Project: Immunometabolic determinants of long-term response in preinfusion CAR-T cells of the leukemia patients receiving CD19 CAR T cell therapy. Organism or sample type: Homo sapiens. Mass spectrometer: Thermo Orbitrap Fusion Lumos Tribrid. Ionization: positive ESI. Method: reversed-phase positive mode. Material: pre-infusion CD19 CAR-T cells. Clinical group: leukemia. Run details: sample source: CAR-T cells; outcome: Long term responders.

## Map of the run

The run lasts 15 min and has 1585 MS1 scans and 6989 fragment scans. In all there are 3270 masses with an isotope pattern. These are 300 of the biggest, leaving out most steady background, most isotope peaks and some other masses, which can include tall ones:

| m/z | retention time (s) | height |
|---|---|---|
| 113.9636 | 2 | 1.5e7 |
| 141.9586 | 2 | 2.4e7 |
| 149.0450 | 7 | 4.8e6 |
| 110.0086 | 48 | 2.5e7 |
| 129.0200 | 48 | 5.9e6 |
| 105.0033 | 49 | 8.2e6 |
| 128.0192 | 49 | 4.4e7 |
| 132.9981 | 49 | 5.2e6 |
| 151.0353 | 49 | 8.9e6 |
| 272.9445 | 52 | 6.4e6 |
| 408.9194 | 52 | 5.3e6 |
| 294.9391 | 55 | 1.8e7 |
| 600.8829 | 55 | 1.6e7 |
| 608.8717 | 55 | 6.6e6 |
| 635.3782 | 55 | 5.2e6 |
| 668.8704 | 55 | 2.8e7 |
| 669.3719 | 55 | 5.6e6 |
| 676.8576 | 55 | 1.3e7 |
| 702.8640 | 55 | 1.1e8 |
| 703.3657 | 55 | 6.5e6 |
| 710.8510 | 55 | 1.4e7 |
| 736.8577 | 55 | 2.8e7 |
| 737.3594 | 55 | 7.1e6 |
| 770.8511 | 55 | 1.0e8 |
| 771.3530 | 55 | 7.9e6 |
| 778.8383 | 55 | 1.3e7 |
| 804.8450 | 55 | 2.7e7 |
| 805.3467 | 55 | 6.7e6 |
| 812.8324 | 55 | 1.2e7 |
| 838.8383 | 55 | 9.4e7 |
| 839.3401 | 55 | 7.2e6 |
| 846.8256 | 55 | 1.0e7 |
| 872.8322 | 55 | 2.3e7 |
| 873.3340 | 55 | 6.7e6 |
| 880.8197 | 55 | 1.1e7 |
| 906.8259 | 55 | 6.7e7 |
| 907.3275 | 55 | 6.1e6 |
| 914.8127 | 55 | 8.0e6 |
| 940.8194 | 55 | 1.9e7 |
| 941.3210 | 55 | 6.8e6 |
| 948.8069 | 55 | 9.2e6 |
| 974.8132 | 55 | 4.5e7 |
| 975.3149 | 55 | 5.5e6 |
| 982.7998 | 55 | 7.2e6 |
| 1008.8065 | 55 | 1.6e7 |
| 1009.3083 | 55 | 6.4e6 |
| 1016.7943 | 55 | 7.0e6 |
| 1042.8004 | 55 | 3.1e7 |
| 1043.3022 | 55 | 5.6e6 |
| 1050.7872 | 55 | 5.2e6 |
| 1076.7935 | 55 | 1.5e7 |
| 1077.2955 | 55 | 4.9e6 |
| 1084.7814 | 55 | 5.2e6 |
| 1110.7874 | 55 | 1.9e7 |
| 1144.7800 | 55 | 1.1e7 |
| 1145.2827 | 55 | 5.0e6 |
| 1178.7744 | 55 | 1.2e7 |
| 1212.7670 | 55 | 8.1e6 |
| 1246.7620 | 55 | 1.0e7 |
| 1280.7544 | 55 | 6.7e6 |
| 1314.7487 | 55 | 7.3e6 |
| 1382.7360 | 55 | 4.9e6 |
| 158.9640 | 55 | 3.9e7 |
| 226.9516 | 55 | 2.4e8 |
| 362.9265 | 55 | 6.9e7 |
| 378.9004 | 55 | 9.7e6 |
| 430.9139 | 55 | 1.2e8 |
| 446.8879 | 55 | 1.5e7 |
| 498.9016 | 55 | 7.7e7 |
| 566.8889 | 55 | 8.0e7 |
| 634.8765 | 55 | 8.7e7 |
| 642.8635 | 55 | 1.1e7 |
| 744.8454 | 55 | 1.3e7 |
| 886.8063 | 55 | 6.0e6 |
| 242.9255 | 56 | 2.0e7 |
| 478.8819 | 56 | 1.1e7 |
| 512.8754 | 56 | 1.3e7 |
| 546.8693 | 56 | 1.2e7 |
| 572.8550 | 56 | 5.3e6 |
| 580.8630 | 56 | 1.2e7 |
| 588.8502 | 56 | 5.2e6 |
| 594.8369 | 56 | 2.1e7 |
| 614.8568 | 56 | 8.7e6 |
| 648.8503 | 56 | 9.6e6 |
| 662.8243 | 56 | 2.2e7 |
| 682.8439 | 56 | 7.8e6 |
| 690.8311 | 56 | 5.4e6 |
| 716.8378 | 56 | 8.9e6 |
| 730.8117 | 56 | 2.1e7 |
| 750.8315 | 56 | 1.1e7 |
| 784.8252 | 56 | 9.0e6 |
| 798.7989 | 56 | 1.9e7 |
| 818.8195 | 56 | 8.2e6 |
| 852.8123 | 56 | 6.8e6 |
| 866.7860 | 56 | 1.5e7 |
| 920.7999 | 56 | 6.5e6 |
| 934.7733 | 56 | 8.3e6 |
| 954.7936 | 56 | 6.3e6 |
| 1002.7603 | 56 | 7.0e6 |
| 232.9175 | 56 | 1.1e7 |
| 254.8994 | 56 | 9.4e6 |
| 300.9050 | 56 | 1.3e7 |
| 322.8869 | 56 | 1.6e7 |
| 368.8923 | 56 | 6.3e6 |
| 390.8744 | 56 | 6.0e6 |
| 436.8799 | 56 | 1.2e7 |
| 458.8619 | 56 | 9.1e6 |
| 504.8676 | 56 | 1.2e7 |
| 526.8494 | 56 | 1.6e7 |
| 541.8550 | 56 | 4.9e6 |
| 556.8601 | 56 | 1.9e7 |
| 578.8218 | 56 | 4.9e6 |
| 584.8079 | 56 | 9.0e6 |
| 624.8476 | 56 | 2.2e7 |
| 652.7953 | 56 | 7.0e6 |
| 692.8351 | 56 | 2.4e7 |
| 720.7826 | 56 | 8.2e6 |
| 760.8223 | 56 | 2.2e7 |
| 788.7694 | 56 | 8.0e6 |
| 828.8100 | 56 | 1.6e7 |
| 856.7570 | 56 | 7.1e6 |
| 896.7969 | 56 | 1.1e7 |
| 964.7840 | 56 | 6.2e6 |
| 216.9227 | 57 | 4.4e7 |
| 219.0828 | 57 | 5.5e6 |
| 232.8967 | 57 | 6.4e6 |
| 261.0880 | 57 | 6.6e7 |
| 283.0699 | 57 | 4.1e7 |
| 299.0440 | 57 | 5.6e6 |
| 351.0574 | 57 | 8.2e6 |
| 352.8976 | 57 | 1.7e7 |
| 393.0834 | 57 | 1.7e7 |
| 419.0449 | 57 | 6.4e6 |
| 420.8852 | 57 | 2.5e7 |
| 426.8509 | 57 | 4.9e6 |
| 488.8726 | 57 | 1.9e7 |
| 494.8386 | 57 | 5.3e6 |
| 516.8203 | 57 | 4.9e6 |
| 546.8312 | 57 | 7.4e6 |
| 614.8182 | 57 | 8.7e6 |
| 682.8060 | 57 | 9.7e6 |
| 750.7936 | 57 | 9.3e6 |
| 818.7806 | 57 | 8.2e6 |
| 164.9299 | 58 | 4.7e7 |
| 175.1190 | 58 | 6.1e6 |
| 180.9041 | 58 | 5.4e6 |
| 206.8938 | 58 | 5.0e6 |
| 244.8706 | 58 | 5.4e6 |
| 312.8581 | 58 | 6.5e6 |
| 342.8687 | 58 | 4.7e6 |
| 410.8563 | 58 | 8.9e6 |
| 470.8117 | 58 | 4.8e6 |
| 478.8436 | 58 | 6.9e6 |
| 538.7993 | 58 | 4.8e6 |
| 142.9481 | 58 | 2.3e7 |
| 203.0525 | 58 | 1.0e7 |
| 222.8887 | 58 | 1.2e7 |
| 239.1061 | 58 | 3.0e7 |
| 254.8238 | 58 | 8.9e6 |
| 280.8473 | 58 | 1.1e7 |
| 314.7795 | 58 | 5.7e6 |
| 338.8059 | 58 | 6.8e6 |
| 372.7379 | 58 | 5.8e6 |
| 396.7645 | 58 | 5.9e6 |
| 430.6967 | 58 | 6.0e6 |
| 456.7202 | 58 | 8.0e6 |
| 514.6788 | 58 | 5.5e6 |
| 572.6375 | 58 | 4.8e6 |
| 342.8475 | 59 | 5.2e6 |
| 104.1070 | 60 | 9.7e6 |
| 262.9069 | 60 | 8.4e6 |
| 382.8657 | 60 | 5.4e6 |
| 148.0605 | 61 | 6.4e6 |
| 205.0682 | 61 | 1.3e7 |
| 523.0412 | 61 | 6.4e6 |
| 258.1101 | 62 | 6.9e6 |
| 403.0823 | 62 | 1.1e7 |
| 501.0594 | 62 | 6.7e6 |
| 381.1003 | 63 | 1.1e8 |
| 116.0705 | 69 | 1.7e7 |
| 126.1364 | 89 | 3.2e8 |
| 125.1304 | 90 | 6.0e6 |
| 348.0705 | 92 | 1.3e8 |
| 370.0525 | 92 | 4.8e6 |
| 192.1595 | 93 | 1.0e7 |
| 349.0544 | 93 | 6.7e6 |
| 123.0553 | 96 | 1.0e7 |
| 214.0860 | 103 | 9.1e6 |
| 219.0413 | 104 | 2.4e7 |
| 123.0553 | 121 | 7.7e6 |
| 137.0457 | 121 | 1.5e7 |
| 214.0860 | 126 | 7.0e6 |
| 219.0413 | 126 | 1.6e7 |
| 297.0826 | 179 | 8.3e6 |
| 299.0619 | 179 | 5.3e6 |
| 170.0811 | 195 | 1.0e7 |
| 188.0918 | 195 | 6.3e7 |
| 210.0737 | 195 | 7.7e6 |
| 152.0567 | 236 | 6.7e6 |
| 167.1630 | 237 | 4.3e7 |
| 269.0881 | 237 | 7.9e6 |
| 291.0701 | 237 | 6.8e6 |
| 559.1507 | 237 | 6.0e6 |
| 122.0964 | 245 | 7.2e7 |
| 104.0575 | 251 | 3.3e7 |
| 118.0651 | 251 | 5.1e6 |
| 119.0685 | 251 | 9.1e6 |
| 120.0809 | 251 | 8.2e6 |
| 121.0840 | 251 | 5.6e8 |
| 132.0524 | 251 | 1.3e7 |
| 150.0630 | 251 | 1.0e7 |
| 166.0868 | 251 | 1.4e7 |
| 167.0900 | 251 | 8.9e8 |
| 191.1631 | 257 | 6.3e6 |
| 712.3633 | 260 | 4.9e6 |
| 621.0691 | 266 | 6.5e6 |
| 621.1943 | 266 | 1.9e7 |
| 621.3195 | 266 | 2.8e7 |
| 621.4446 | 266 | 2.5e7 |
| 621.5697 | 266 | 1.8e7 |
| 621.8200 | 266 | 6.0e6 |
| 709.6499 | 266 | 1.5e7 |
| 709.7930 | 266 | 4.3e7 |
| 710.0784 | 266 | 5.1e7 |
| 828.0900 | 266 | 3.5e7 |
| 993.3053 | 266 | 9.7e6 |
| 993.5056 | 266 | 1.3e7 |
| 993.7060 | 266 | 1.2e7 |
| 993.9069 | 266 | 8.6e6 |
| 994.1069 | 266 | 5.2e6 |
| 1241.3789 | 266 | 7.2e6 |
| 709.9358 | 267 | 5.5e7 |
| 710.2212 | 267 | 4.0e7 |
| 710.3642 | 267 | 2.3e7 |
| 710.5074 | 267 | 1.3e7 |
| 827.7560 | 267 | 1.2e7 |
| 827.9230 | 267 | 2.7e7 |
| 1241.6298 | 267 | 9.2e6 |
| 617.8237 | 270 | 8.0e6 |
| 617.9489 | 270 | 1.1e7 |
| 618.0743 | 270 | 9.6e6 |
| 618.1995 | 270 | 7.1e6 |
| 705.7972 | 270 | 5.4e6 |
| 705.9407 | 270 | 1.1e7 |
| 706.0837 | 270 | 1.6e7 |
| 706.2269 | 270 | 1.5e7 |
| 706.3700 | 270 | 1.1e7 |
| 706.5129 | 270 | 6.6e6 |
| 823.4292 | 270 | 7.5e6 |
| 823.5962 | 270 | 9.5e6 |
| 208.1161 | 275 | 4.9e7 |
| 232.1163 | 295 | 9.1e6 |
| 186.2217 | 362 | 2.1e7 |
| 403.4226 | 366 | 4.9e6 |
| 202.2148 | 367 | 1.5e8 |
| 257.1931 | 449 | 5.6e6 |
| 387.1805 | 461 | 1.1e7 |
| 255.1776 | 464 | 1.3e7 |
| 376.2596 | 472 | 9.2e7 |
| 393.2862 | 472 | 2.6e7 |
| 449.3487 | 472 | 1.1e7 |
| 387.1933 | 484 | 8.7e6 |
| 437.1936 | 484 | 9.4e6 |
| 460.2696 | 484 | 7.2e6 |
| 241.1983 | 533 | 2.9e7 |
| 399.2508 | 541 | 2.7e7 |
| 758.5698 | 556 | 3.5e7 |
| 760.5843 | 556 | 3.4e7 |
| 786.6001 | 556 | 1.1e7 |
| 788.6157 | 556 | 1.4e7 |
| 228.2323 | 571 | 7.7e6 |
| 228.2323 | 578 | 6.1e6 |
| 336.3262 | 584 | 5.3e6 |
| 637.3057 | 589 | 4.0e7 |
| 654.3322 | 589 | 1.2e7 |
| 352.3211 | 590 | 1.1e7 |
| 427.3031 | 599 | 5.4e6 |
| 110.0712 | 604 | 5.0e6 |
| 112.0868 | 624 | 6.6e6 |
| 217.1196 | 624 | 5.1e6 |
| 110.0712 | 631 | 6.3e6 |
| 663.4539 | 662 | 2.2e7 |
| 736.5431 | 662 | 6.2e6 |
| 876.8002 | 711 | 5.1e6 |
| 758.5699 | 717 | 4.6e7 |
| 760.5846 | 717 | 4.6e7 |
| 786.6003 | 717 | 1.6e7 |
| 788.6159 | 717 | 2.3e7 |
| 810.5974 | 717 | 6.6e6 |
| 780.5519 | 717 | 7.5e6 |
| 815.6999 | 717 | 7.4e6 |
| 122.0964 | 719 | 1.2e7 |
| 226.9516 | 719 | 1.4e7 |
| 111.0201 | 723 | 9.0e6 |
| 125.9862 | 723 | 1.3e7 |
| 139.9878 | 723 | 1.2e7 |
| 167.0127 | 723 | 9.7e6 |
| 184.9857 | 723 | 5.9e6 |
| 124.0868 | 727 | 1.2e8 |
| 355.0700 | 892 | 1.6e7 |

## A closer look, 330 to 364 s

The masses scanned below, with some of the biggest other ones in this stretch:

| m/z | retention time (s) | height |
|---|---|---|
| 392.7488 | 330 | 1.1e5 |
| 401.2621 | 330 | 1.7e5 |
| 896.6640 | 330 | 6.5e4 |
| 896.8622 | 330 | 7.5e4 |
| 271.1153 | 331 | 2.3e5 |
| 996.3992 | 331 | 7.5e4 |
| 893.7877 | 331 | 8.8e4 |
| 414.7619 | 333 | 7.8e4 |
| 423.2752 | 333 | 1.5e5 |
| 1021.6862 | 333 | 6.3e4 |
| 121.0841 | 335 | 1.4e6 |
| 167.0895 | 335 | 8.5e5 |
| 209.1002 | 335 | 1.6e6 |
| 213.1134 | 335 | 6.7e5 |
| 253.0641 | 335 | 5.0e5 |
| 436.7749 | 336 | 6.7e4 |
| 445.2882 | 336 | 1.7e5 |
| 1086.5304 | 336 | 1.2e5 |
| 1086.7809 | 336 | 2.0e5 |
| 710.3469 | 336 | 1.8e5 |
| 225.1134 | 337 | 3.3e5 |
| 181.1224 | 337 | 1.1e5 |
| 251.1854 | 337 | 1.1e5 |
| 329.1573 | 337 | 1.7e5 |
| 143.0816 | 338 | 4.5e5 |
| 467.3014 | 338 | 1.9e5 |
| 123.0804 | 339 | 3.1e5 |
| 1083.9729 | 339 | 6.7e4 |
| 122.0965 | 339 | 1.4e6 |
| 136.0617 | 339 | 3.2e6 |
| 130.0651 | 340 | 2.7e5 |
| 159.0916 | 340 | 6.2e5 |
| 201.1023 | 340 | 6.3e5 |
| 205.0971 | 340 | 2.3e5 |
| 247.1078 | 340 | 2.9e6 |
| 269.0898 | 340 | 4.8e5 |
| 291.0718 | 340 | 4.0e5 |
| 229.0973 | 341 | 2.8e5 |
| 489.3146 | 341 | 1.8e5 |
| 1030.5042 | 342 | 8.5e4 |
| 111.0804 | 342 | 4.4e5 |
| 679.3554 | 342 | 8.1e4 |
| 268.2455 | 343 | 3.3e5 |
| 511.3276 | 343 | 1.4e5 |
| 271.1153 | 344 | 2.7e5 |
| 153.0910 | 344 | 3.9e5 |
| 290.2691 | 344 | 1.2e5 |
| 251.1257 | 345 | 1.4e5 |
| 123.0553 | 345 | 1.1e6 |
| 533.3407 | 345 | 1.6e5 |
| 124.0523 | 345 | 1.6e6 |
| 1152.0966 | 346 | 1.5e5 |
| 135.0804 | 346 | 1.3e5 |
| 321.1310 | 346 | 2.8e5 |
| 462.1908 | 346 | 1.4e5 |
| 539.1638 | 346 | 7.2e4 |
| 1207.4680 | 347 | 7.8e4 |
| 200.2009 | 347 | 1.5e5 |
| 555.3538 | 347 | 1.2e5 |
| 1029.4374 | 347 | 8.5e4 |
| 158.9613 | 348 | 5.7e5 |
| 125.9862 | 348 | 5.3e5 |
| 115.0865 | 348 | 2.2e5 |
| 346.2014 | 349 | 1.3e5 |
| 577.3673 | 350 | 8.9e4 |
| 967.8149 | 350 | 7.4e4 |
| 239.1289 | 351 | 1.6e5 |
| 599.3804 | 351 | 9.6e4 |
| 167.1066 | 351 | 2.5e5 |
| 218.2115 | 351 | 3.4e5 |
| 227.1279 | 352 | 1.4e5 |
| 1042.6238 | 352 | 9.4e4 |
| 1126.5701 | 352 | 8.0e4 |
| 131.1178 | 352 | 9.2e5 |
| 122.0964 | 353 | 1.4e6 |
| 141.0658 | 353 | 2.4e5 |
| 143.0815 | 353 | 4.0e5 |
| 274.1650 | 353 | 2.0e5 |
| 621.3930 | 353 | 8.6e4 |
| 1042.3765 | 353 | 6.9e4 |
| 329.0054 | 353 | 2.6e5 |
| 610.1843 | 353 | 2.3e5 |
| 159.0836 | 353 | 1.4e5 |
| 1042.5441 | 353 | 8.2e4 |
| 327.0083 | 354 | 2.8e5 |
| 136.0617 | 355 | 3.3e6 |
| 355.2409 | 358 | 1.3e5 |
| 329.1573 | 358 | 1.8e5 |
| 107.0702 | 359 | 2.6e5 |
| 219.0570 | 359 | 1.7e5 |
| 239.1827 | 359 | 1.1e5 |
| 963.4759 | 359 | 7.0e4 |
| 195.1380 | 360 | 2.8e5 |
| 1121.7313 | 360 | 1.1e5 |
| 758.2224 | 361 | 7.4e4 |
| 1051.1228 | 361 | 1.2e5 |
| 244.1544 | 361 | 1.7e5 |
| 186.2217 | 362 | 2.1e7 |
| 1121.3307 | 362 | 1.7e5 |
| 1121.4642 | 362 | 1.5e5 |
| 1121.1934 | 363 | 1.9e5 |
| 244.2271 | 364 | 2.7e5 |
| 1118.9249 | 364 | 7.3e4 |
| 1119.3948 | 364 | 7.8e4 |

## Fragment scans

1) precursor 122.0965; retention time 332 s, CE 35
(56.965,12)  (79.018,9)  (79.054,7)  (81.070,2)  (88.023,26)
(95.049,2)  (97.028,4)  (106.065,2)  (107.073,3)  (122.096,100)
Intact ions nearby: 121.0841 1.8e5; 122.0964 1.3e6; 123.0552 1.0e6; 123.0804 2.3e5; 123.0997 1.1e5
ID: C8H12N+; most likely C8H11N as [M+H]+. No structure assigned.

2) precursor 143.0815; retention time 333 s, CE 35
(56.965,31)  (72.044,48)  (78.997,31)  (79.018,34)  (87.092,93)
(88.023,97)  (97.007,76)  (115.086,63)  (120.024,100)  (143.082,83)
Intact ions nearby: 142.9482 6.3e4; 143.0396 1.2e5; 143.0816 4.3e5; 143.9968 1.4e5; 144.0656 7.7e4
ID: The ion is C6H11N2O2+.

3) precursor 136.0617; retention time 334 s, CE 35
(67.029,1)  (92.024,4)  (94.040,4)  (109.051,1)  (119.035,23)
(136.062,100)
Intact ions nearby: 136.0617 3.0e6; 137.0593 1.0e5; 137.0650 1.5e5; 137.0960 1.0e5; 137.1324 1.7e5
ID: Adenine, C5H5N5, [M+H]+, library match (level 2). SMILES Nc1ncnc2[nH]cnc12.
Peak formulas, by exact mass:
- 136.062: C5H6N5+ precursor
- 119.035: C5H3N4+ loss of NH3
- 109.051: C4H5N4+ loss of HCN
- 94.040: C4H4N3+ loss of CH2N2
- 92.024: C4H2N3+ loss of CH4N2
- 67.029: C3H3N2+ loss of C2H3N3

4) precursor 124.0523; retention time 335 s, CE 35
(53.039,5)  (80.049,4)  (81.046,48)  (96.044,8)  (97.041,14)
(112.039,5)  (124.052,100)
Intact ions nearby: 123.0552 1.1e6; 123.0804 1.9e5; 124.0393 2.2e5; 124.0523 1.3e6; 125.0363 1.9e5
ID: Candidate ion formulas, none certain: C3H11NO2P+, score 0.13. Mass differences fit HCN to 97.041, HNCO to 81.046. By mass alone: 96.044 C5H6NO+, 80.049 C5H6N+, 53.039 C4H5+.

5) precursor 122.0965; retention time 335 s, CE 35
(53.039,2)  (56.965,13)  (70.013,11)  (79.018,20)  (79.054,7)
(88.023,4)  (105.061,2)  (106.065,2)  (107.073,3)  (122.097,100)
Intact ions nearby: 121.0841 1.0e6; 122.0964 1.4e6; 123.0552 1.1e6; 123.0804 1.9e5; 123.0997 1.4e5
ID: C8H12N+; most likely C8H11N as [M+H]+. No structure assigned.

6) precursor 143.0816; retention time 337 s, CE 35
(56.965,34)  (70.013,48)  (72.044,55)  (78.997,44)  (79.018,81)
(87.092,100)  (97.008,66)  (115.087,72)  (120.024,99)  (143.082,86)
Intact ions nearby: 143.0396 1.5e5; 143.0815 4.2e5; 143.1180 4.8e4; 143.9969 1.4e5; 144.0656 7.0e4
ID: The ion is C6H11N2O2+.

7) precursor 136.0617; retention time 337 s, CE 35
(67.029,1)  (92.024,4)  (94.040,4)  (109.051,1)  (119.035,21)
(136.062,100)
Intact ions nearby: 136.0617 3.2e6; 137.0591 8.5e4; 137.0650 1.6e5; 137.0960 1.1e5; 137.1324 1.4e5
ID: C5H5N5, seen as [M+H]+. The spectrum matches Adenine, c12ncnc(N)c1nc[nH]2 (MSI level 2).
Peak formulas, by exact mass:
- 136.062: C5H6N5+ precursor
- 119.035: C5H3N4+ loss of NH3
- 109.051: C4H5N4+ loss of HCN
- 94.040: C4H4N3+ loss of CH2N2
- 92.024: C4H2N3+ loss of CH4N2
- 67.029: C3H3N2+ loss of C2H3N3

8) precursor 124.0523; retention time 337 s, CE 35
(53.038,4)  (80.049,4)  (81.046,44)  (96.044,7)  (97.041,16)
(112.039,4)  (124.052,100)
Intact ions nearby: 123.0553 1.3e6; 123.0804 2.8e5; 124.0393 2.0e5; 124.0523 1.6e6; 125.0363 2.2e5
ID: Candidate ion formulas, none certain: C3H11NO2P+, score 0.14. Mass differences fit HCN to 97.041, HNCO to 81.046. By mass alone: 96.044 C5H6NO+, 80.049 C5H6N+, 53.038 C4H5+.

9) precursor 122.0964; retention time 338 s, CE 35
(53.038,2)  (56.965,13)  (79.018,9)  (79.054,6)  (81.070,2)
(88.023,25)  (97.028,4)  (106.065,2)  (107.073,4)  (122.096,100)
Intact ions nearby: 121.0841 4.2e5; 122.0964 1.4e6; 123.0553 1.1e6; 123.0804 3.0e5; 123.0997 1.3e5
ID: C8H12N+; most likely C8H11N as [M+H]+. No structure assigned.

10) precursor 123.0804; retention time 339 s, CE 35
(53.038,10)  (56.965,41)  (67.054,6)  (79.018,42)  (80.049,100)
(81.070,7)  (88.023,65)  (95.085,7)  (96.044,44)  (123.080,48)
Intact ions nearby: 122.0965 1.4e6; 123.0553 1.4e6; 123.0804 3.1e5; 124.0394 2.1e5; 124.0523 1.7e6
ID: C8H11O+; most likely C8H10O as [M+H]+. No structure assigned. The spectrum may be mixed.

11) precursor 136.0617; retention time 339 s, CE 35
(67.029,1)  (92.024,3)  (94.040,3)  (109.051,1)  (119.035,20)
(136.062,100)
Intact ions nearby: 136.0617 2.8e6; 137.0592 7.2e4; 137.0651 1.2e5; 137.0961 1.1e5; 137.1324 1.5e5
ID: Putatively Adenine (C5H5N5, [M+H]+): Nc1ncnc2[nH]cnc12.
Peak formulas, by exact mass:
- 136.062: C5H6N5+ precursor
- 119.035: C5H3N4+ loss of NH3
- 109.051: C4H5N4+ loss of HCN
- 94.040: C4H4N3+ loss of CH2N2
- 92.024: C4H2N3+ loss of CH4N2
- 67.029: C3H3N2+ loss of C2H3N3

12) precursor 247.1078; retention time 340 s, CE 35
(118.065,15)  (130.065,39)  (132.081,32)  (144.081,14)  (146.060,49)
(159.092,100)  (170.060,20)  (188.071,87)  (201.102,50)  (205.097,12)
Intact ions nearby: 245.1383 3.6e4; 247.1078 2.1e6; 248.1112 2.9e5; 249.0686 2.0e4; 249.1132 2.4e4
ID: [M+H]+ of N-Acetyltryptophan (C13H14N2O3); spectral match. c1ccc2c(CC(N=C(C)O)C(=O)O)c[nH]c2c1.
Peak formulas, by exact mass:
- 205.097: C11H13N2O2+ loss of C2H2O
- 201.102: C12H13N2O+ loss of CH2O2
- 188.071: C11H10NO2+ loss of C2H5NO
- 170.060: C11H8NO+ loss of C2H7NO2
- 159.092: C10H11N2+ tryptophan immonium
- 146.060: C9H8NO+ loss of C4H7NO2
- 144.081: C10H10N+ loss of C3H5NO3
- 132.081: C9H10N+ loss of C4H5NO3
- 130.065: C9H8N+ indolylmethyl (quinolinium)
- 118.065: C8H8N+ loss of C5H7NO3

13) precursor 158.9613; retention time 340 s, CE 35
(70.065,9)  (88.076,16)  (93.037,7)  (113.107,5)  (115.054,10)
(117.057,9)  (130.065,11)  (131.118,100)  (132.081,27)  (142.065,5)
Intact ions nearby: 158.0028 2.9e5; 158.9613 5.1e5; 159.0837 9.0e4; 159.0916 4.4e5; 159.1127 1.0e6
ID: Likely salt cluster ion. A better scan would help confirm this. The spectrum may be mixed.

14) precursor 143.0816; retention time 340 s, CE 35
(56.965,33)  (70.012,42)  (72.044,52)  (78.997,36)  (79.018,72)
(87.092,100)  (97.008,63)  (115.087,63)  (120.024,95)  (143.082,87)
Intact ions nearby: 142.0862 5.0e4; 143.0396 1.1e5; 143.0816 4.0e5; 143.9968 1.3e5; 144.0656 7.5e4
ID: The ion is C6H11N2O2+.

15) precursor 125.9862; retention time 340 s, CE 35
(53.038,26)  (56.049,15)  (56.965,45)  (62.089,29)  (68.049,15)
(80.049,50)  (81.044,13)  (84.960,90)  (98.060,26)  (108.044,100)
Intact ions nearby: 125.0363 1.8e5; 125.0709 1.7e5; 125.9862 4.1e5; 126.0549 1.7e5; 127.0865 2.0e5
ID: Unassigned. The spectrum may be mixed.

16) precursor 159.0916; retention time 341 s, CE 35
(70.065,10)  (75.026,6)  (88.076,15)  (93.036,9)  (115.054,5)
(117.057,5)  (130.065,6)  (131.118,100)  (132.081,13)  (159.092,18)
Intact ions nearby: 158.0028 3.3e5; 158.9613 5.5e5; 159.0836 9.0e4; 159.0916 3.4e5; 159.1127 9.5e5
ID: Elutes with scan 12, whose fragments include this mass, so it may be a piece formed before the scan. Going by this scan only: Tentative composition C10H11N2+. May be an in-source fragment. Much of the strong signal is not assigned to this ion. The spectrum may be mixed.

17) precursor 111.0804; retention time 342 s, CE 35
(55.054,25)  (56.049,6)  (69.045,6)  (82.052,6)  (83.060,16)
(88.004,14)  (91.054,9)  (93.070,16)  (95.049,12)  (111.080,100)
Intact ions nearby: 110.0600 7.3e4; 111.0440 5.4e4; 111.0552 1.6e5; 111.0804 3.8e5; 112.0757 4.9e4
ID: Mass differences fit H2O to 93.070. By mass alone: 95.049 C6H7O+, 93.070 C7H9+, 83.060 C4H7N2+, 69.045 C3H5N2+, 56.049 C3H6N+, 55.054 C4H7+.

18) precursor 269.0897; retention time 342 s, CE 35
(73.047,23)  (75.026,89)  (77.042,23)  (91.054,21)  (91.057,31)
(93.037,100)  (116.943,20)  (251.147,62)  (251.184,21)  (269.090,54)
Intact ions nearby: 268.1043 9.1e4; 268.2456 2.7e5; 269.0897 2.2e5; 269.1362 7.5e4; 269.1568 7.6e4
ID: Appears at about the same time as scan 12, and together they fit one molecule, C13H14N2O3, as [M+H]+ there and [M+Na]+ here. The ion is then C13H14N2NaO3+.

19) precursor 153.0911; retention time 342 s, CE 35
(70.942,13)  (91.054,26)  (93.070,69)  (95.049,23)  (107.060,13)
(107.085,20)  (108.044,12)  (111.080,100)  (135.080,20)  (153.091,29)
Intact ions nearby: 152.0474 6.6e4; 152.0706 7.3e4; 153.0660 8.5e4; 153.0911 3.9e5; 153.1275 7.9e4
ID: The ion is C9H13O2+. A better scan would help confirm this.
Peak formulas, by exact mass:
- 153.091: C9H13O2+ precursor
- 135.080: C9H11O+ loss of H2O
- 111.080: C7H11O+ loss of C2H2O
- 107.085: C8H11+ loss of CH2O2
- 95.049: C6H7O+ loss of C3H6O
- 93.070: C7H9+ loss of C2H4O2
- 91.054: C7H7+ loss of C2H6O2

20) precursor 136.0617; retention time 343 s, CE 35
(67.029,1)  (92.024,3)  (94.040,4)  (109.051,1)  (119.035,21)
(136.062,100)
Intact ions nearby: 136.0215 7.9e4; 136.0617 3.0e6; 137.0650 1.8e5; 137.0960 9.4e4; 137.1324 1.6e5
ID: [M+H]+ of Adenine (C5H5N5); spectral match. Nc1ncnc2[nH]cnc12.
Peak formulas, by exact mass:
- 136.062: C5H6N5+ precursor
- 119.035: C5H3N4+ loss of NH3
- 109.051: C4H5N4+ loss of HCN
- 94.040: C4H4N3+ loss of CH2N2
- 92.024: C4H2N3+ loss of CH4N2
- 67.029: C3H3N2+ loss of C2H3N3

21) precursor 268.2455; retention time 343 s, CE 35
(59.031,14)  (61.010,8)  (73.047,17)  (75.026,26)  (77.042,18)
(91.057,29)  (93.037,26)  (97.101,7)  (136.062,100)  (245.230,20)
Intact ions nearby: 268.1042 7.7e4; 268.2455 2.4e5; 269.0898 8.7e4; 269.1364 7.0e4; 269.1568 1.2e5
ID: Unknown.

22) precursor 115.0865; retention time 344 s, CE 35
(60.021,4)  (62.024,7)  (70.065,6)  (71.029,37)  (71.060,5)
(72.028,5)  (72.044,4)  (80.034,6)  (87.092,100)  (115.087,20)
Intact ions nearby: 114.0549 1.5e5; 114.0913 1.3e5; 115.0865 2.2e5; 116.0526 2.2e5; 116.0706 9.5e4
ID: C5H11N2O+; most likely C5H10N2O as [M+H]+. No structure assigned.
Possible structures for C5H10N2O [M+H]+ (probability):
- 1-piperazinecarboxaldehyde, O=CN1CCNCC1, p=31%
- other, p=69%
Peak formulas, by exact mass:
- 115.087: C5H11N2O+ precursor
- 87.092: C4H11N2+ loss of CO
- 72.044: C3H6NO+ loss of C2H5N
- 71.060: C3H7N2+ loss of C2H4O
- 70.065: C4H8N+ loss of CH3NO

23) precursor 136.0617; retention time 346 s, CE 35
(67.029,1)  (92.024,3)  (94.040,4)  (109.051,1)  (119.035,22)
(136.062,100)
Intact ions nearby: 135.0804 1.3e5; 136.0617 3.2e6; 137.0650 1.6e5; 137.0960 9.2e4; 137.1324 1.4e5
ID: Putatively Adenine (C5H5N5, [M+H]+): Nc1ncnc2[nH]cnc12.
Peak formulas, by exact mass:
- 136.062: C5H6N5+ precursor
- 119.035: C5H3N4+ loss of NH3
- 109.051: C4H5N4+ loss of HCN
- 94.040: C4H4N3+ loss of CH2N2
- 92.024: C4H2N3+ loss of CH4N2
- 67.029: C3H3N2+ loss of C2H3N3

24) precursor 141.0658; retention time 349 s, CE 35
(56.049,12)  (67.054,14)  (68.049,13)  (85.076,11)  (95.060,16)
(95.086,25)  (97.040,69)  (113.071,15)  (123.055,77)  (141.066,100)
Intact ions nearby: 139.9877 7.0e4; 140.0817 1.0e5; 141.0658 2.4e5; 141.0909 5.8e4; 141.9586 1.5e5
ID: The ion is C6H9N2O2+.
Peak formulas, by exact mass:
- 141.066: C6H9N2O2+ precursor
- 123.055: C6H7N2O+ loss of H2O
- 113.071: C5H9N2O+ loss of CO
- 97.040: C4H5N2O+ loss of C2H4O
- 95.060: C5H7N2+ loss of CH2O2
- 85.076: C4H9N2+ loss of C2O2
- 68.049: C4H6N+ loss of C2H3NO2
- 67.054: C5H7+ loss of CH2N2O2
- 56.049: C3H6N+ loss of C3H3NO2

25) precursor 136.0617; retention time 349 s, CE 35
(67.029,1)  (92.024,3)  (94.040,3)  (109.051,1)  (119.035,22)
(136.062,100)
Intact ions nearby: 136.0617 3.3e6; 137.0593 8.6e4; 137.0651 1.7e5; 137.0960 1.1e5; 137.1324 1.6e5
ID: Putatively Adenine (C5H5N5, [M+H]+): Nc1ncnc2[nH]cnc12.
Peak formulas, by exact mass:
- 136.062: C5H6N5+ precursor
- 119.035: C5H3N4+ loss of NH3
- 109.051: C4H5N4+ loss of HCN
- 94.040: C4H4N3+ loss of CH2N2
- 92.024: C4H2N3+ loss of CH4N2
- 67.029: C3H3N2+ loss of C2H3N3

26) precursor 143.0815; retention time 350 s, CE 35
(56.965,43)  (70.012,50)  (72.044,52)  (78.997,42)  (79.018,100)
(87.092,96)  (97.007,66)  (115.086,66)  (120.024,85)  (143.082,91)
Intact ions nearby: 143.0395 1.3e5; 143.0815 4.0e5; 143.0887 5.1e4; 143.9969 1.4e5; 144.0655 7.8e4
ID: The ion is C6H11N2O2+.

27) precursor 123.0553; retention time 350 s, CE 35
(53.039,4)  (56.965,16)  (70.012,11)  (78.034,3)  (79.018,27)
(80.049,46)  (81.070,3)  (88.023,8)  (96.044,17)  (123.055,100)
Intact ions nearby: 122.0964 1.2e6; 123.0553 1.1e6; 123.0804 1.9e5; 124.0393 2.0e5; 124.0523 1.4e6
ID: [M+H]+ of C6H6N2O. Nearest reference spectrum Nicotinamide, NC(=O)c1cccnc1; the fit is partial, so an isomer is as likely.
Peak formulas, by exact mass:
- 123.055: C6H7N2O+ precursor
- 96.044: C5H6NO+ loss of HCN
- 80.049: C5H6N+ loss of HNCO
- 78.034: C5H4N+ loss of CH3NO
- 53.039: C4H5+ loss of C2H2N2O

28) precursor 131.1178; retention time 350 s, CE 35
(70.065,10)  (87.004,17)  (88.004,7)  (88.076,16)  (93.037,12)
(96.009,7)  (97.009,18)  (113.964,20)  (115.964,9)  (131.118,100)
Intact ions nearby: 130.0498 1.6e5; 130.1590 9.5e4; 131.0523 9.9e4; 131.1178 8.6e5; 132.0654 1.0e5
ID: The ion is C6H15N2O+. May be an in-source fragment.

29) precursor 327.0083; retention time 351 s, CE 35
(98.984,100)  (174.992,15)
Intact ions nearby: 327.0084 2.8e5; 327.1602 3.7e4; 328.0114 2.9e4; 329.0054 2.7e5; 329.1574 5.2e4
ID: Tentative composition C9H19Cl3O4P+.

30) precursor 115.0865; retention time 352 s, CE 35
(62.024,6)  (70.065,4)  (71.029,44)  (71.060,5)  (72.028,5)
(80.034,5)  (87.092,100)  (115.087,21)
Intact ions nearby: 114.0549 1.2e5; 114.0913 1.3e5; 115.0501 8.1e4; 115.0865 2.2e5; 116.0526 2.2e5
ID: C5H11N2O+; most likely C5H10N2O as [M+H]+. No structure assigned.
Possible structures for C5H10N2O [M+H]+ (probability):
- 1-piperazinecarboxaldehyde, O=CN1CCNCC1, p=31%
- other, p=69%
Peak formulas, by exact mass:
- 115.087: C5H11N2O+ precursor
- 87.092: C4H11N2+ loss of CO
- 71.060: C3H7N2+ loss of C2H4O
- 70.065: C4H8N+ loss of CH3NO

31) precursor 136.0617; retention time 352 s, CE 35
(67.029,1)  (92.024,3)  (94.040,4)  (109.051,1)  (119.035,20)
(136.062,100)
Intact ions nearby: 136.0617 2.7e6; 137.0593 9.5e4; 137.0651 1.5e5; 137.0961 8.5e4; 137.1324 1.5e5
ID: Adenine, C5H5N5, [M+H]+, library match (level 2). SMILES Nc1ncnc2[nH]cnc12.
Peak formulas, by exact mass:
- 136.062: C5H6N5+ precursor
- 119.035: C5H3N4+ loss of NH3
- 109.051: C4H5N4+ loss of HCN
- 94.040: C4H4N3+ loss of CH2N2
- 92.024: C4H2N3+ loss of CH4N2
- 67.029: C3H3N2+ loss of C2H3N3

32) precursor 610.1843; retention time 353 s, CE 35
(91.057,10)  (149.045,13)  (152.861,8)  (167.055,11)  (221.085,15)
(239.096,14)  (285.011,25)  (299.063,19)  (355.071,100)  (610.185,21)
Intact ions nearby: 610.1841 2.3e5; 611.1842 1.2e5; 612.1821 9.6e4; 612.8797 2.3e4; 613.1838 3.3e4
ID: Likely siloxane background ion. A better scan would help confirm this.

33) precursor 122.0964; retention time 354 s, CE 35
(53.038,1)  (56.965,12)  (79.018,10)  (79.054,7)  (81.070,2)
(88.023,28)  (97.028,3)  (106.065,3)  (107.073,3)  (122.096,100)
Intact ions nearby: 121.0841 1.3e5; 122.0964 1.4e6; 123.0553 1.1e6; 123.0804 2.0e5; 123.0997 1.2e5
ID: C8H12N+; most likely C8H11N as [M+H]+. No structure assigned.

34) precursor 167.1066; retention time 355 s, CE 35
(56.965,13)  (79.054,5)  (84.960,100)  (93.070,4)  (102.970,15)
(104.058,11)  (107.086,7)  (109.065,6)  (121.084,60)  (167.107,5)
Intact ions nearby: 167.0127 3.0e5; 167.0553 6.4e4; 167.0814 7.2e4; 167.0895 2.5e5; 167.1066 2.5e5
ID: C10H15O2+; most likely C10H14O2 as [M+H]+. No structure assigned. Much of the strong signal is not assigned to this ion. The spectrum may be mixed.

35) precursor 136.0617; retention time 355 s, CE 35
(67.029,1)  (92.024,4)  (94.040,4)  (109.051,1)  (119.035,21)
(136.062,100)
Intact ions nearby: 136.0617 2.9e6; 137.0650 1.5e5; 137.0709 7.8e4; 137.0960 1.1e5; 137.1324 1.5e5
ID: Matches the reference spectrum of Adenine. Formula C5H5N5, ion [M+H]+, structure Nc1ncnc2[nH]cnc12.
Peak formulas, by exact mass:
- 136.062: C5H6N5+ precursor
- 119.035: C5H3N4+ loss of NH3
- 109.051: C4H5N4+ loss of HCN
- 94.040: C4H4N3+ loss of CH2N2
- 92.024: C4H2N3+ loss of CH4N2
- 67.029: C3H3N2+ loss of C2H3N3

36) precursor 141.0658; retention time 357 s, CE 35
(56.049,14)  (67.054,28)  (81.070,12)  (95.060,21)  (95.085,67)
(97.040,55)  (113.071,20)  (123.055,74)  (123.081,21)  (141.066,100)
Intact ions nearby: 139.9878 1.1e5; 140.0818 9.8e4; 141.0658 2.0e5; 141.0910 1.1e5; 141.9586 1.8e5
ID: The ion is C6H9N2O2+.
Peak formulas, by exact mass:
- 141.066: C6H9N2O2+ precursor
- 123.055: C6H7N2O+ loss of H2O
- 113.071: C5H9N2O+ loss of CO
- 97.040: C4H5N2O+ loss of C2H4O
- 95.060: C5H7N2+ loss of CH2O2
- 67.054: C5H7+ loss of CH2N2O2
- 56.049: C3H6N+ loss of C3H3NO2

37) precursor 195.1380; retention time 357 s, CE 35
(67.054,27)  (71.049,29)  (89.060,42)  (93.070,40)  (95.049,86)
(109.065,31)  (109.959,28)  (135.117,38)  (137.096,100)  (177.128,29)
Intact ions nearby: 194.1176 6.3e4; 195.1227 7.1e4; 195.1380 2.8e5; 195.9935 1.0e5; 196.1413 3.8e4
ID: The ion is C12H19O2+.
Peak formulas, by exact mass:
- 177.128: C12H17O+ loss of H2O
- 137.096: C9H13O+ loss of C3H6O
- 135.117: C10H15+ loss of C2H4O2
- 109.065: C7H9O+ loss of C5H10O
- 95.049: C6H7O+ loss of C6H12O
- 93.070: C7H9+ loss of C5H10O2
- 71.049: C4H7O+ loss of C8H12O
- 67.054: C5H7+ loss of C7H12O2

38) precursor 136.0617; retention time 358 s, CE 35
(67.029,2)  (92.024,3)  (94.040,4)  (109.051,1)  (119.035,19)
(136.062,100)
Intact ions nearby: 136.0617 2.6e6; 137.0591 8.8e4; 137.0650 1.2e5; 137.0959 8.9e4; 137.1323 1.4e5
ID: [M+H]+, C5H5N5, Nc1ncnc2[nH]cnc12, Adenine [level 2].
Peak formulas, by exact mass:
- 136.062: C5H6N5+ precursor
- 119.035: C5H3N4+ loss of NH3
- 109.051: C4H5N4+ loss of HCN
- 94.040: C4H4N3+ loss of CH2N2
- 92.024: C4H2N3+ loss of CH4N2
- 67.029: C3H3N2+ loss of C2H3N3

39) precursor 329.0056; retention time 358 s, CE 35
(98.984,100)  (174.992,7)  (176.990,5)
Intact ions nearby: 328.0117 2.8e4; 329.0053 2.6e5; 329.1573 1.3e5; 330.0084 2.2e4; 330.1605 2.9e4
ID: Tentative composition C9H19Cl3O4P+. What was isolated is the M+2 isotope of that ion.

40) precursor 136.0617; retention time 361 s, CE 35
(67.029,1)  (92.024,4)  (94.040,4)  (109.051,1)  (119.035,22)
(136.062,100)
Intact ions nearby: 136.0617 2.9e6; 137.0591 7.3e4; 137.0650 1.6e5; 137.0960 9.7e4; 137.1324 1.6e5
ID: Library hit: Adenine; C5H5N5; [M+H]+; Nc1ncnc2[nH]cnc12.
Peak formulas, by exact mass:
- 136.062: C5H6N5+ precursor
- 119.035: C5H3N4+ loss of NH3
- 109.051: C4H5N4+ loss of HCN
- 94.040: C4H4N3+ loss of CH2N2
- 92.024: C4H2N3+ loss of CH4N2
- 67.029: C3H3N2+ loss of C2H3N3

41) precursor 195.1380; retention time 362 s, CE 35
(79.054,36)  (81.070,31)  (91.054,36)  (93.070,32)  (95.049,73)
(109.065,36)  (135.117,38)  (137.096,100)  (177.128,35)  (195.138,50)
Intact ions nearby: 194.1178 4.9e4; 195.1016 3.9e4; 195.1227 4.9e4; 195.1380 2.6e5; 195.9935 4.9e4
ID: C12H19O2+; most likely C12H18O2 as [M+H]+. No structure assigned.
Peak formulas, by exact mass:
- 195.138: C12H19O2+ precursor
- 177.128: C12H17O+ loss of H2O
- 137.096: C9H13O+ loss of C3H6O
- 135.117: C10H15+ loss of C2H4O2
- 109.065: C7H9O+ loss of C5H10O
- 95.049: C6H7O+ loss of C6H12O
- 93.070: C7H9+ loss of C5H10O2
- 91.054: C7H7+ loss of C5H12O2
- 81.070: C6H9+ loss of C6H10O2
- 79.054: C6H7+ loss of C6H12O2

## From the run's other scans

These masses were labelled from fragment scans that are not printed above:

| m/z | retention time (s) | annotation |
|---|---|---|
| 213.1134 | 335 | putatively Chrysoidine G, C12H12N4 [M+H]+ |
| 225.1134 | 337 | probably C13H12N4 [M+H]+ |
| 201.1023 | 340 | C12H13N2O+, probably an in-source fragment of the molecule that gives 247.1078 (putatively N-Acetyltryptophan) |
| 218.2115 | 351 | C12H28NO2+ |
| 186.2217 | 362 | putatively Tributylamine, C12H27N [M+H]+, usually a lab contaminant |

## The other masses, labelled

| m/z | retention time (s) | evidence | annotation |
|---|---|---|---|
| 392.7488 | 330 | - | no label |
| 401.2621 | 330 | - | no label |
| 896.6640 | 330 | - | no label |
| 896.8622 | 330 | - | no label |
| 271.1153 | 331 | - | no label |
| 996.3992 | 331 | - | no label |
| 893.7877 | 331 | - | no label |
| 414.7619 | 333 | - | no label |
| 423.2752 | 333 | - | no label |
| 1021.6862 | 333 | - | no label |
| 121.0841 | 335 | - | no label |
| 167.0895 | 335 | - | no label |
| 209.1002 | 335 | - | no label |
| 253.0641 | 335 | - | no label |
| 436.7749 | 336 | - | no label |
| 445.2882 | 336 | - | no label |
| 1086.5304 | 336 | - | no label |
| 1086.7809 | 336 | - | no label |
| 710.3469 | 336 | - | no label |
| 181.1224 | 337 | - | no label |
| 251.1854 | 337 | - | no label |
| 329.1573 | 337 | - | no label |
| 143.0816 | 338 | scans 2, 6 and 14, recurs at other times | probably C6H11N2O2+ (perhaps background, or a peak's tail) |
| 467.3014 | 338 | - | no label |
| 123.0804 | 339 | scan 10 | probably C8H10O [M+H]+ (the spectrum may be mixed) |
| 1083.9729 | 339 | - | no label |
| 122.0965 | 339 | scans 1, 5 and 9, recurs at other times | probably C8H11N [M+H]+ (perhaps background, or a peak's tail) |
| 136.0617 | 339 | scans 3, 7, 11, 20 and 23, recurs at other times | putatively Adenine, C5H5N5 [M+H]+ (perhaps background, or a peak's tail) |
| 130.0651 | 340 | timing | probably an in-source fragment of the molecule that gives 247.1078 (putatively N-Acetyltryptophan) |
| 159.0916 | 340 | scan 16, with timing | C10H11N2+, probably an in-source fragment of the molecule that gives 247.1078 (putatively N-Acetyltryptophan) |
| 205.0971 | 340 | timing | probably an in-source fragment of the molecule that gives 247.1078 (putatively N-Acetyltryptophan) |
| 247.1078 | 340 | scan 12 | putatively N-Acetyltryptophan, C13H14N2O3 [M+H]+ |
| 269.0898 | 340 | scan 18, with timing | probably [M+Na]+ of the molecule that gives 247.1078 (putatively N-Acetyltryptophan) |
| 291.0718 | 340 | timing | probably [M+2Na-H]+ of the molecule that gives 247.1078 (putatively N-Acetyltryptophan) |
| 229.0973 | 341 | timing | probably [M+H-H2O]+ of the molecule that gives 247.1078 (putatively N-Acetyltryptophan) |
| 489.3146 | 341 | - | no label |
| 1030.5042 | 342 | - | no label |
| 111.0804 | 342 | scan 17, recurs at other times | no label (perhaps background, or a peak's tail) |
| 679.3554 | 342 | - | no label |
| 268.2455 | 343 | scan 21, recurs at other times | no label (perhaps background, or a peak's tail) |
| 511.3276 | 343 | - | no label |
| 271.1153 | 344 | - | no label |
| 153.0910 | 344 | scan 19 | probably C9H13O2+ |
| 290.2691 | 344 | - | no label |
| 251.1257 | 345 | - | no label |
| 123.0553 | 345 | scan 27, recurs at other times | tentatively Nicotinamide or an isomer, C6H6N2O [M+H]+ (perhaps background, or a peak's tail) |
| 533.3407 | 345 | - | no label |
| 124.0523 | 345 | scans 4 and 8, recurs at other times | no label (perhaps background, or a peak's tail) |
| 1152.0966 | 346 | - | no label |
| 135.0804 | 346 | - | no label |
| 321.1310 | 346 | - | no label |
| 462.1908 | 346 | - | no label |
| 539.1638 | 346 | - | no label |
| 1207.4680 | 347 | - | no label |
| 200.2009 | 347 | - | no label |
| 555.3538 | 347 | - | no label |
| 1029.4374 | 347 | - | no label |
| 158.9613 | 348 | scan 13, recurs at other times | probably a salt cluster ion (perhaps background, or a peak's tail) |
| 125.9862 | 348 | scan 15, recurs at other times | no label (perhaps background, or a peak's tail) |
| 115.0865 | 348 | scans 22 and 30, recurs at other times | probably C5H10N2O [M+H]+ (perhaps background, or a peak's tail) |
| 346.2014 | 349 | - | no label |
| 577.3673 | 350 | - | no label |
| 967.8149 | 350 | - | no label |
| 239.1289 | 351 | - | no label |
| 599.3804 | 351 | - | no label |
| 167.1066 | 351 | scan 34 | probably C10H14O2 [M+H]+ (the spectrum may be mixed) |
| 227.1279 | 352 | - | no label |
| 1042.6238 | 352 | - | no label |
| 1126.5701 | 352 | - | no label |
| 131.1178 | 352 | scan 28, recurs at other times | probably C6H15N2O+ (perhaps background, or a peak's tail) |
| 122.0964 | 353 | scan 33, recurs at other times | probably C8H11N [M+H]+ (perhaps background, or a peak's tail) |
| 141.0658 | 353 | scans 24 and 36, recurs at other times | C6H9N2O2+ (perhaps background, or a peak's tail) |
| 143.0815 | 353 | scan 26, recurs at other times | probably C6H11N2O2+ (perhaps background, or a peak's tail) |
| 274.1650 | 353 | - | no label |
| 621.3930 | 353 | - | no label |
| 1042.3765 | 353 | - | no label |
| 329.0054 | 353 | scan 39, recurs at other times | perhaps an isotope peak of C9H19Cl3O4P+ (perhaps background, or a peak's tail) |
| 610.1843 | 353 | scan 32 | probably a siloxane background ion |
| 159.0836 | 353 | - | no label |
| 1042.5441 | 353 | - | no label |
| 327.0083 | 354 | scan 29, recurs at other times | tentatively C9H19Cl3O4P+ (perhaps background, or a peak's tail) |
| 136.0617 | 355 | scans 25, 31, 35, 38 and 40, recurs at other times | putatively Adenine, C5H5N5 [M+H]+ (perhaps background, or a peak's tail) |
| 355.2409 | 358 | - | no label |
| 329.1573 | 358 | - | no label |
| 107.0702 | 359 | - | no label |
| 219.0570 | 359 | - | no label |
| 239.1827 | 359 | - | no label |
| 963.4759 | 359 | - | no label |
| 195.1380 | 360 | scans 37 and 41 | probably C12H18O2 [M+H]+ |
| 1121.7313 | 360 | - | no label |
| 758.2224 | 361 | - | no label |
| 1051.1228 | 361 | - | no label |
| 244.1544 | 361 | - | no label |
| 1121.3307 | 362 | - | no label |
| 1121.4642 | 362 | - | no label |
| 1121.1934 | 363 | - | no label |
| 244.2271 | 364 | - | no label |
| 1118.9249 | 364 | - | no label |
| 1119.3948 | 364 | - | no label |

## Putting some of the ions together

- At 340 s, 8 masses probably come from one molecule, putatively N-Acetyltryptophan (C13H14N2O3): 247.1078 [M+H]+, 269.0898 [M+Na]+, 229.0973 [M+H-H2O]+, 291.0718 [M+2Na-H]+, 130.0651 fragment, 159.0916 fragment, 201.1023 fragment and 205.0971 fragment.